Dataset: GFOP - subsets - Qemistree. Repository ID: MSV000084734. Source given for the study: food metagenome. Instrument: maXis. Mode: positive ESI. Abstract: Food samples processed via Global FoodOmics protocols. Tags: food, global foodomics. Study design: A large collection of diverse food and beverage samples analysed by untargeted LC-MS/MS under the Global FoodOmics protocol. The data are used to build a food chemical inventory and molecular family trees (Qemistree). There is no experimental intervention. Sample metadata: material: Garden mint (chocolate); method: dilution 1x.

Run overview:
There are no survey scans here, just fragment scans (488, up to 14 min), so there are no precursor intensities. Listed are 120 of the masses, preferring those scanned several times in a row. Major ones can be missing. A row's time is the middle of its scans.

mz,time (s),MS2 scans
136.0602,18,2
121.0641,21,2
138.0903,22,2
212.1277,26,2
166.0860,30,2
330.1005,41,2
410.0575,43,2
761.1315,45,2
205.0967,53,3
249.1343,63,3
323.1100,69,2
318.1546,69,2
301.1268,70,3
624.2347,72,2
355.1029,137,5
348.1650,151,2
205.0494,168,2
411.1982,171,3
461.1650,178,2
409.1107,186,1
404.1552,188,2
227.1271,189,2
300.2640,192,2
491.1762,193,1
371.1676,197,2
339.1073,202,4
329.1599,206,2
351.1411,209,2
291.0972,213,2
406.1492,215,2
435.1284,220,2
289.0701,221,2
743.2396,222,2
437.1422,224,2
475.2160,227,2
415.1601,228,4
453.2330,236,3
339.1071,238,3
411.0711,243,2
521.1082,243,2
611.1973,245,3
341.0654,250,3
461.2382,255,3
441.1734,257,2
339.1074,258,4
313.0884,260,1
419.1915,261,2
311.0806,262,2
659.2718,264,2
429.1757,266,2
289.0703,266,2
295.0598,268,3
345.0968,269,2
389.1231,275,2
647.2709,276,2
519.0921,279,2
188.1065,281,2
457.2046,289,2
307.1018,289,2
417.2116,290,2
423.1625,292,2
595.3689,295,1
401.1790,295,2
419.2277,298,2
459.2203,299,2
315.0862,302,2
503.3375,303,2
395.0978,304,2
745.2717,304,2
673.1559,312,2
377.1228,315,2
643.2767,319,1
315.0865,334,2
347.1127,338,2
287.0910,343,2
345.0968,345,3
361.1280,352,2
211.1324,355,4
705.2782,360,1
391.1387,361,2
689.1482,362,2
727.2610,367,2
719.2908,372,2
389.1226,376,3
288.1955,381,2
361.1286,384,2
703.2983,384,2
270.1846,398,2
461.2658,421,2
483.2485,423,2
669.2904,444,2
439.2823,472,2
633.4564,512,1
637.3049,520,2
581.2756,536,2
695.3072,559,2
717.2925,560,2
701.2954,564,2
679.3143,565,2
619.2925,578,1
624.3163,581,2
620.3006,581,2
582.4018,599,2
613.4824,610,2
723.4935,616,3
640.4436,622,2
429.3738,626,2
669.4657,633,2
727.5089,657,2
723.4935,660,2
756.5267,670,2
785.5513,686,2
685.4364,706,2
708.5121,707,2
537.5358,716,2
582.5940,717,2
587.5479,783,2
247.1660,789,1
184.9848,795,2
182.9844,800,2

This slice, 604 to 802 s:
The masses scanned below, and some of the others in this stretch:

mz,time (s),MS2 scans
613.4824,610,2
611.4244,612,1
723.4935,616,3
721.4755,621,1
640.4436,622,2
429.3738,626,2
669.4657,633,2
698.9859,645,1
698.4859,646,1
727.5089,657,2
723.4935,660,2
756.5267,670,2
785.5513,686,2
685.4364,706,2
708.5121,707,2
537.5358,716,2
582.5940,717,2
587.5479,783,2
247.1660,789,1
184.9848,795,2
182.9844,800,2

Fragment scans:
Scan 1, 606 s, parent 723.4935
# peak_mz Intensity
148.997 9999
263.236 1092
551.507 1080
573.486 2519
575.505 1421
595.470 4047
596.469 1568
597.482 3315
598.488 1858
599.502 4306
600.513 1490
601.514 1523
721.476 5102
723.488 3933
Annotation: Tentatively CCCCCC=CCC=CCCCCCCCC(=O)OCC(COP(=O)(O)OCC)OC(=O)CCCCCCCCCCCCCCC or a related isomer (C39H73O8P, [M+Na]+). Confidence 0.52. Class: Glycerophospholipids. Another ion of the same compound would help confirm this.
Fragment ions:
- m/z 723.488 C39H73NaO8P+ (precursor)
- m/z 601.514 C37H70NaO4+
- m/z 599.502 C37H68NaO4+
- m/z 598.488 C37H67NaO4+•
- m/z 575.505 C37H67O4+
- m/z 263.236 C18H31O+
- m/z 148.997 C2H7NaO4P+

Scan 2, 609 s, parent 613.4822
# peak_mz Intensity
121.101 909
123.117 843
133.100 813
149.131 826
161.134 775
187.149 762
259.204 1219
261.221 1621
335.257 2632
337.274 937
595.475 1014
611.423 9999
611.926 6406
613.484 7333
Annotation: Best ion formula, uncertain: C39H65O5+. Much of the strong signal is not assigned to this ion.

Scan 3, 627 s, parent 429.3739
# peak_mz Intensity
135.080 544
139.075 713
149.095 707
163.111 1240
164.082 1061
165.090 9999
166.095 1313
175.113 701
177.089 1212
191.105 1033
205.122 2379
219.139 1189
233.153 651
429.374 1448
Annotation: C29H49O2+; most likely C29H48O2 as [M+H]+. No structure assigned. Confidence 0.72. Class: Prenol lipids.
Fragment ions:
- m/z 429.374 C29H49O2+ (precursor)
- m/z 233.153 C15H21O2+
- m/z 205.122 C13H17O2+
- m/z 191.105 C12H15O2+
- m/z 165.090 C10H13O2+
- m/z 164.082 C10H12O2+•
- m/z 163.111 C11H15O+
- m/z 149.095 C10H13O+
- m/z 139.075 C8H11O2+
- m/z 135.080 C9H11O+

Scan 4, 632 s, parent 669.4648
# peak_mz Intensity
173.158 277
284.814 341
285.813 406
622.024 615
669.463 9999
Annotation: Best ion formula, uncertain: C36H65N2O9+. This scan alone may not settle the call.

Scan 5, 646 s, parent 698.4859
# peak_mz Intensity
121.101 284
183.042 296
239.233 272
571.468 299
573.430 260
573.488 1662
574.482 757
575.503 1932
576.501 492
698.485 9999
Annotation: Best ion formula, uncertain: C37H71NaO8P+. The selected precursor is its M+1 isotope peak. Confidence 0.69.

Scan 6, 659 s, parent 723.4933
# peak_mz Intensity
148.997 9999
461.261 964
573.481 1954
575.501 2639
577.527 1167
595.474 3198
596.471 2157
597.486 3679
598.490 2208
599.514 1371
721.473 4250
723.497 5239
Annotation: Tentatively CCCCCC=CCC=CCCCCCCCC(=O)OCC(COP(=O)(O)OCC)OC(=O)CCCCCCCCCCCCCCC or a related isomer (C39H73O8P, [M+Na]+). Confidence 0.52. Class: Glycerophospholipids.
Fragment ions:
- m/z 723.497 C39H73NaO8P+ (precursor)
- m/z 598.490 C37H67NaO4+•
- m/z 461.261 C21H43NaO7P+
- m/z 148.997 C2H7NaO4P+

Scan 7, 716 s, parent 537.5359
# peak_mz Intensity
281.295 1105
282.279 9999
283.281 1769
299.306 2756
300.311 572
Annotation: Tentatively N-[2-(hexadecanoylamino)ethyl]hexadecanamide, CCCCCCCCCCCCCCCC(=O)NCCNC(=O)CCCCCCCCCCCCCCC or a related isomer (C34H68N2O2, [M+H]+). Confidence 0.68. Class: Fatty Acyls.
Fragment ions:
- m/z 299.306 C18H39N2O+
- m/z 282.279 C18H36NO+
- m/z 281.295 C18H37N2+

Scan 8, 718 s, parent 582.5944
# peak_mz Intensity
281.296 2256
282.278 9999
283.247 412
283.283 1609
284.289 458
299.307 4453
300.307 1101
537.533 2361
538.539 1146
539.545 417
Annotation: Likely N-[2-(hexadecanoylamino)ethyl]octadecanamide, CCCCCCCCCCCCCCCCCC(=O)NCCNC(=O)CCCCCCCCCCCCCCC or a close isomer (C36H72N2O2, [M+NH4]+). Confidence 0.71.
Fragment ions:
- m/z 537.533 C34H69N2O2+ (loss of C2H7N)
- m/z 299.307 C18H39N2O+
- m/z 282.278 C18H36NO+
- m/z 281.296 C18H37N2+

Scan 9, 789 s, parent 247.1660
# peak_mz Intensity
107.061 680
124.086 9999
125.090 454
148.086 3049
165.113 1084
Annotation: Best ion formula, uncertain: C12H19N6+. Confidence 0.74.
Fragment ions:
- m/z 165.113 C8H13N4+ (loss of C4H6N2)
- m/z 148.086 C8H10N3+ (loss of C4H9N3)
- m/z 124.086 C6H10N3+
- m/z 107.061 C6H7N2+

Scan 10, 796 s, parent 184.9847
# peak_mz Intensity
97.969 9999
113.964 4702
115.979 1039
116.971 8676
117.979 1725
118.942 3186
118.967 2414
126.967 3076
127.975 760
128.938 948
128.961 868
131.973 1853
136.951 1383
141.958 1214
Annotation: Likely inorganic or metal-containing ion. Confidence 0.80.

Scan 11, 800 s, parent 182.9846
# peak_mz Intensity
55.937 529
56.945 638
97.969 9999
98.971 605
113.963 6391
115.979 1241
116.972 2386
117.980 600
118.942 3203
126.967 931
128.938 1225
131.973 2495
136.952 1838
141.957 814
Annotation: Likely inorganic or metal-containing ion. Confidence 0.80.

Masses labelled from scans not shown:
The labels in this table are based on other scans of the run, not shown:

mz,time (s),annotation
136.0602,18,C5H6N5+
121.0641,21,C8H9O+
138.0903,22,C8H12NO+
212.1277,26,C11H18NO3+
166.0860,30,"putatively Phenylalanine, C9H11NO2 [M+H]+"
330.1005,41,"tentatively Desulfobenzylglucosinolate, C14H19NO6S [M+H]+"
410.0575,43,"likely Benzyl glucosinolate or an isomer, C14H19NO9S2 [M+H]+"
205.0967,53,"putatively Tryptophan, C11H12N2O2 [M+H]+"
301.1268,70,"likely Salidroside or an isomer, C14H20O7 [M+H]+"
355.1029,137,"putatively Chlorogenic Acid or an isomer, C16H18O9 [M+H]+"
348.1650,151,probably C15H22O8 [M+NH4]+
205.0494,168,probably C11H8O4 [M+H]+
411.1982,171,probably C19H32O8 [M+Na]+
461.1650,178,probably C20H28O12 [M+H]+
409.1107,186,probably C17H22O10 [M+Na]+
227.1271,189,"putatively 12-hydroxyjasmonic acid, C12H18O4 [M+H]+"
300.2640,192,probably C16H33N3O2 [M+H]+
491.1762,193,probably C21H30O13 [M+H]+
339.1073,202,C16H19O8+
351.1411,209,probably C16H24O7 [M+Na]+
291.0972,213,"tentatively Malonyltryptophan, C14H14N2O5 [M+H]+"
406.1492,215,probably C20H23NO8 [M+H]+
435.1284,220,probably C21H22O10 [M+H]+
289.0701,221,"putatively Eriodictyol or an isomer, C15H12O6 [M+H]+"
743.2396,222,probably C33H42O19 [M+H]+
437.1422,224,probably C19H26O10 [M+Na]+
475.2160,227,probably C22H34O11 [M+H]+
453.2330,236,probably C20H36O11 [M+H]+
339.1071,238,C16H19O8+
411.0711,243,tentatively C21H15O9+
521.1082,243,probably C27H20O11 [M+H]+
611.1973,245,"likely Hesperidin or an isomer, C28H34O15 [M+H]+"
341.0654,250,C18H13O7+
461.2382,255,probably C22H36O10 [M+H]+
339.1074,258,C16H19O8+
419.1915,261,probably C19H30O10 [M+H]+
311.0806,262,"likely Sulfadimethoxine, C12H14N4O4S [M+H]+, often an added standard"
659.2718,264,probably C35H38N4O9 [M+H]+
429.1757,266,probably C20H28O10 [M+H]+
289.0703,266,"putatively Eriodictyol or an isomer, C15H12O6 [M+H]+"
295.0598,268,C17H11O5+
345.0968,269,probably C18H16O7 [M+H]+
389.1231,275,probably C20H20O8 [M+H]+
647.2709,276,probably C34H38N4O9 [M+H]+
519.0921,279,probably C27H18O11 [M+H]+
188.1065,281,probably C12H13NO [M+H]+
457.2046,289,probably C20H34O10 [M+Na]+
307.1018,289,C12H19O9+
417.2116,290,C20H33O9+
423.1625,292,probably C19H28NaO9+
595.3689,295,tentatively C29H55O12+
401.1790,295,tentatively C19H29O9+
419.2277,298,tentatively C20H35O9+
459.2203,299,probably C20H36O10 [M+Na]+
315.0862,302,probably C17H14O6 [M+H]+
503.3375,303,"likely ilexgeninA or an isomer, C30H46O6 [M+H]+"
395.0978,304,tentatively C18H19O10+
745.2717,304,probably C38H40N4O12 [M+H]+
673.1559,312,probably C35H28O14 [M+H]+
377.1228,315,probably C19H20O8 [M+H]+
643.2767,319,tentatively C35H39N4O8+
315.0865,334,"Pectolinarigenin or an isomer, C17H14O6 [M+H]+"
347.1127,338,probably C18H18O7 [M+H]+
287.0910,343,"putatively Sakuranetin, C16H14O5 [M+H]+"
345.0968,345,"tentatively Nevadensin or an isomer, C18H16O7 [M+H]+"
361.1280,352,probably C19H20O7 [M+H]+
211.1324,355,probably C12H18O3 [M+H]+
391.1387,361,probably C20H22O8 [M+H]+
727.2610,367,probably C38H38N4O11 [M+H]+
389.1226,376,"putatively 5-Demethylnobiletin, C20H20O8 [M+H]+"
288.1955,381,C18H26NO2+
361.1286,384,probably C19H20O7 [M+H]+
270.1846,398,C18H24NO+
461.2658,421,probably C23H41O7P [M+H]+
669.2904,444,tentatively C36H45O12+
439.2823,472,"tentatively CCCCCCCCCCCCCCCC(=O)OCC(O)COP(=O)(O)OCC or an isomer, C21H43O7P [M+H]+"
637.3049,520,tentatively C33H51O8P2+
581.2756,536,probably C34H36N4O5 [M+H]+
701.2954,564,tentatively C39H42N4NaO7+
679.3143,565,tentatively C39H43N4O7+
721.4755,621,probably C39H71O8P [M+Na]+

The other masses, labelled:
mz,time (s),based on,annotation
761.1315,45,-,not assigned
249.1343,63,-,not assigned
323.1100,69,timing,probably [M+Na]+ of the molecule that gives 301.1268 (likely Salidroside or an isomer)
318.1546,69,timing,probably [M+NH4]+ of the molecule that gives 301.1268 (likely Salidroside or an isomer)
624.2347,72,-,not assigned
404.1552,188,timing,probably [M+NH4]+ of the molecule that gives 409.1107 (C17H22O10)
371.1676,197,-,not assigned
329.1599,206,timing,probably [M+H]+ of the molecule that gives 351.1411 (C16H24O7)
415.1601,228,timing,probably [M+H]+ of the molecule that gives 437.1422 (C19H26O10)
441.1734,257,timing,probably [M+Na]+ of the molecule that gives 419.1915 (C19H30O10)
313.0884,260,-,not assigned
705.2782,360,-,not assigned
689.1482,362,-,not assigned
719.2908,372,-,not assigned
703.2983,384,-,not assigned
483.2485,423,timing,probably [M+Na]+ of the molecule that gives 461.2658 (C23H41O7P)
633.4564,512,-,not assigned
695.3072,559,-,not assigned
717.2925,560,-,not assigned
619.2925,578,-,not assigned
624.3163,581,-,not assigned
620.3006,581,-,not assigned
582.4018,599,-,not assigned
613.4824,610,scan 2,tentatively C39H65O5+ (the spectrum may be mixed)
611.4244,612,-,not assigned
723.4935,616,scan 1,"tentatively CCCCCC=CCC=CCCCCCCCC(=O)OCC(COP(=O)(O)OCC)OC(=O)CCCCCCCCCCCCCCC or an isomer, C39H73O8P [M+Na]+"
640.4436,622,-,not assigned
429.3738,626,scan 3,probably C29H48O2 [M+H]+
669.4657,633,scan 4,tentatively C36H65N2O9+
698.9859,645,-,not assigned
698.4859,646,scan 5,perhaps an isotope peak of C37H71NaO8P+
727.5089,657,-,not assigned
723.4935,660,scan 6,"tentatively CCCCCC=CCC=CCCCCCCCC(=O)OCC(COP(=O)(O)OCC)OC(=O)CCCCCCCCCCCCCCC or an isomer, C39H73O8P [M+Na]+"
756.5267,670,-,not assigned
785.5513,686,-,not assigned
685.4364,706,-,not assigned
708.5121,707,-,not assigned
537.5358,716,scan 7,"tentatively N-[2-(hexadecanoylamino)ethyl]hexadecanamide or an isomer, C34H68N2O2 [M+H]+, usually a lab contaminant"
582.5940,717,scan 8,"likely N-[2-(hexadecanoylamino)ethyl]octadecanamide or an isomer, C36H72N2O2 [M+NH4]+, usually a lab contaminant"
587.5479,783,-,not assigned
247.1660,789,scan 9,tentatively C12H19N6+
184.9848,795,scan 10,probably an inorganic or metal-containing ion
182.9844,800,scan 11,probably an inorganic or metal-containing ion

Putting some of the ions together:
- At 70 s, 3 masses probably come from one molecule, likely Salidroside or an isomer (C14H20O7): 301.1268 [M+H]+, 323.1100 [M+Na]+ and 318.1546 [M+NH4]+.
- At 186 s, 2 masses probably come from one molecule, C17H22O10: 409.1107 [M+Na]+ and 404.1552 [M+NH4]+.
- At 209 s, 2 masses probably come from one molecule, C16H24O7: 351.1411 [M+Na]+ and 329.1599 [M+H]+.
- At 224 s, 2 masses probably come from one molecule, C19H26O10: 437.1422 [M+Na]+ and 415.1601 [M+H]+.
- At 261 s, 2 masses probably come from one molecule, C19H30O10: 419.1915 [M+H]+ and 441.1734 [M+Na]+.
- At 421 s, 2 masses probably come from one molecule, C23H41O7P: 461.2658 [M+H]+ and 483.2485 [M+Na]+.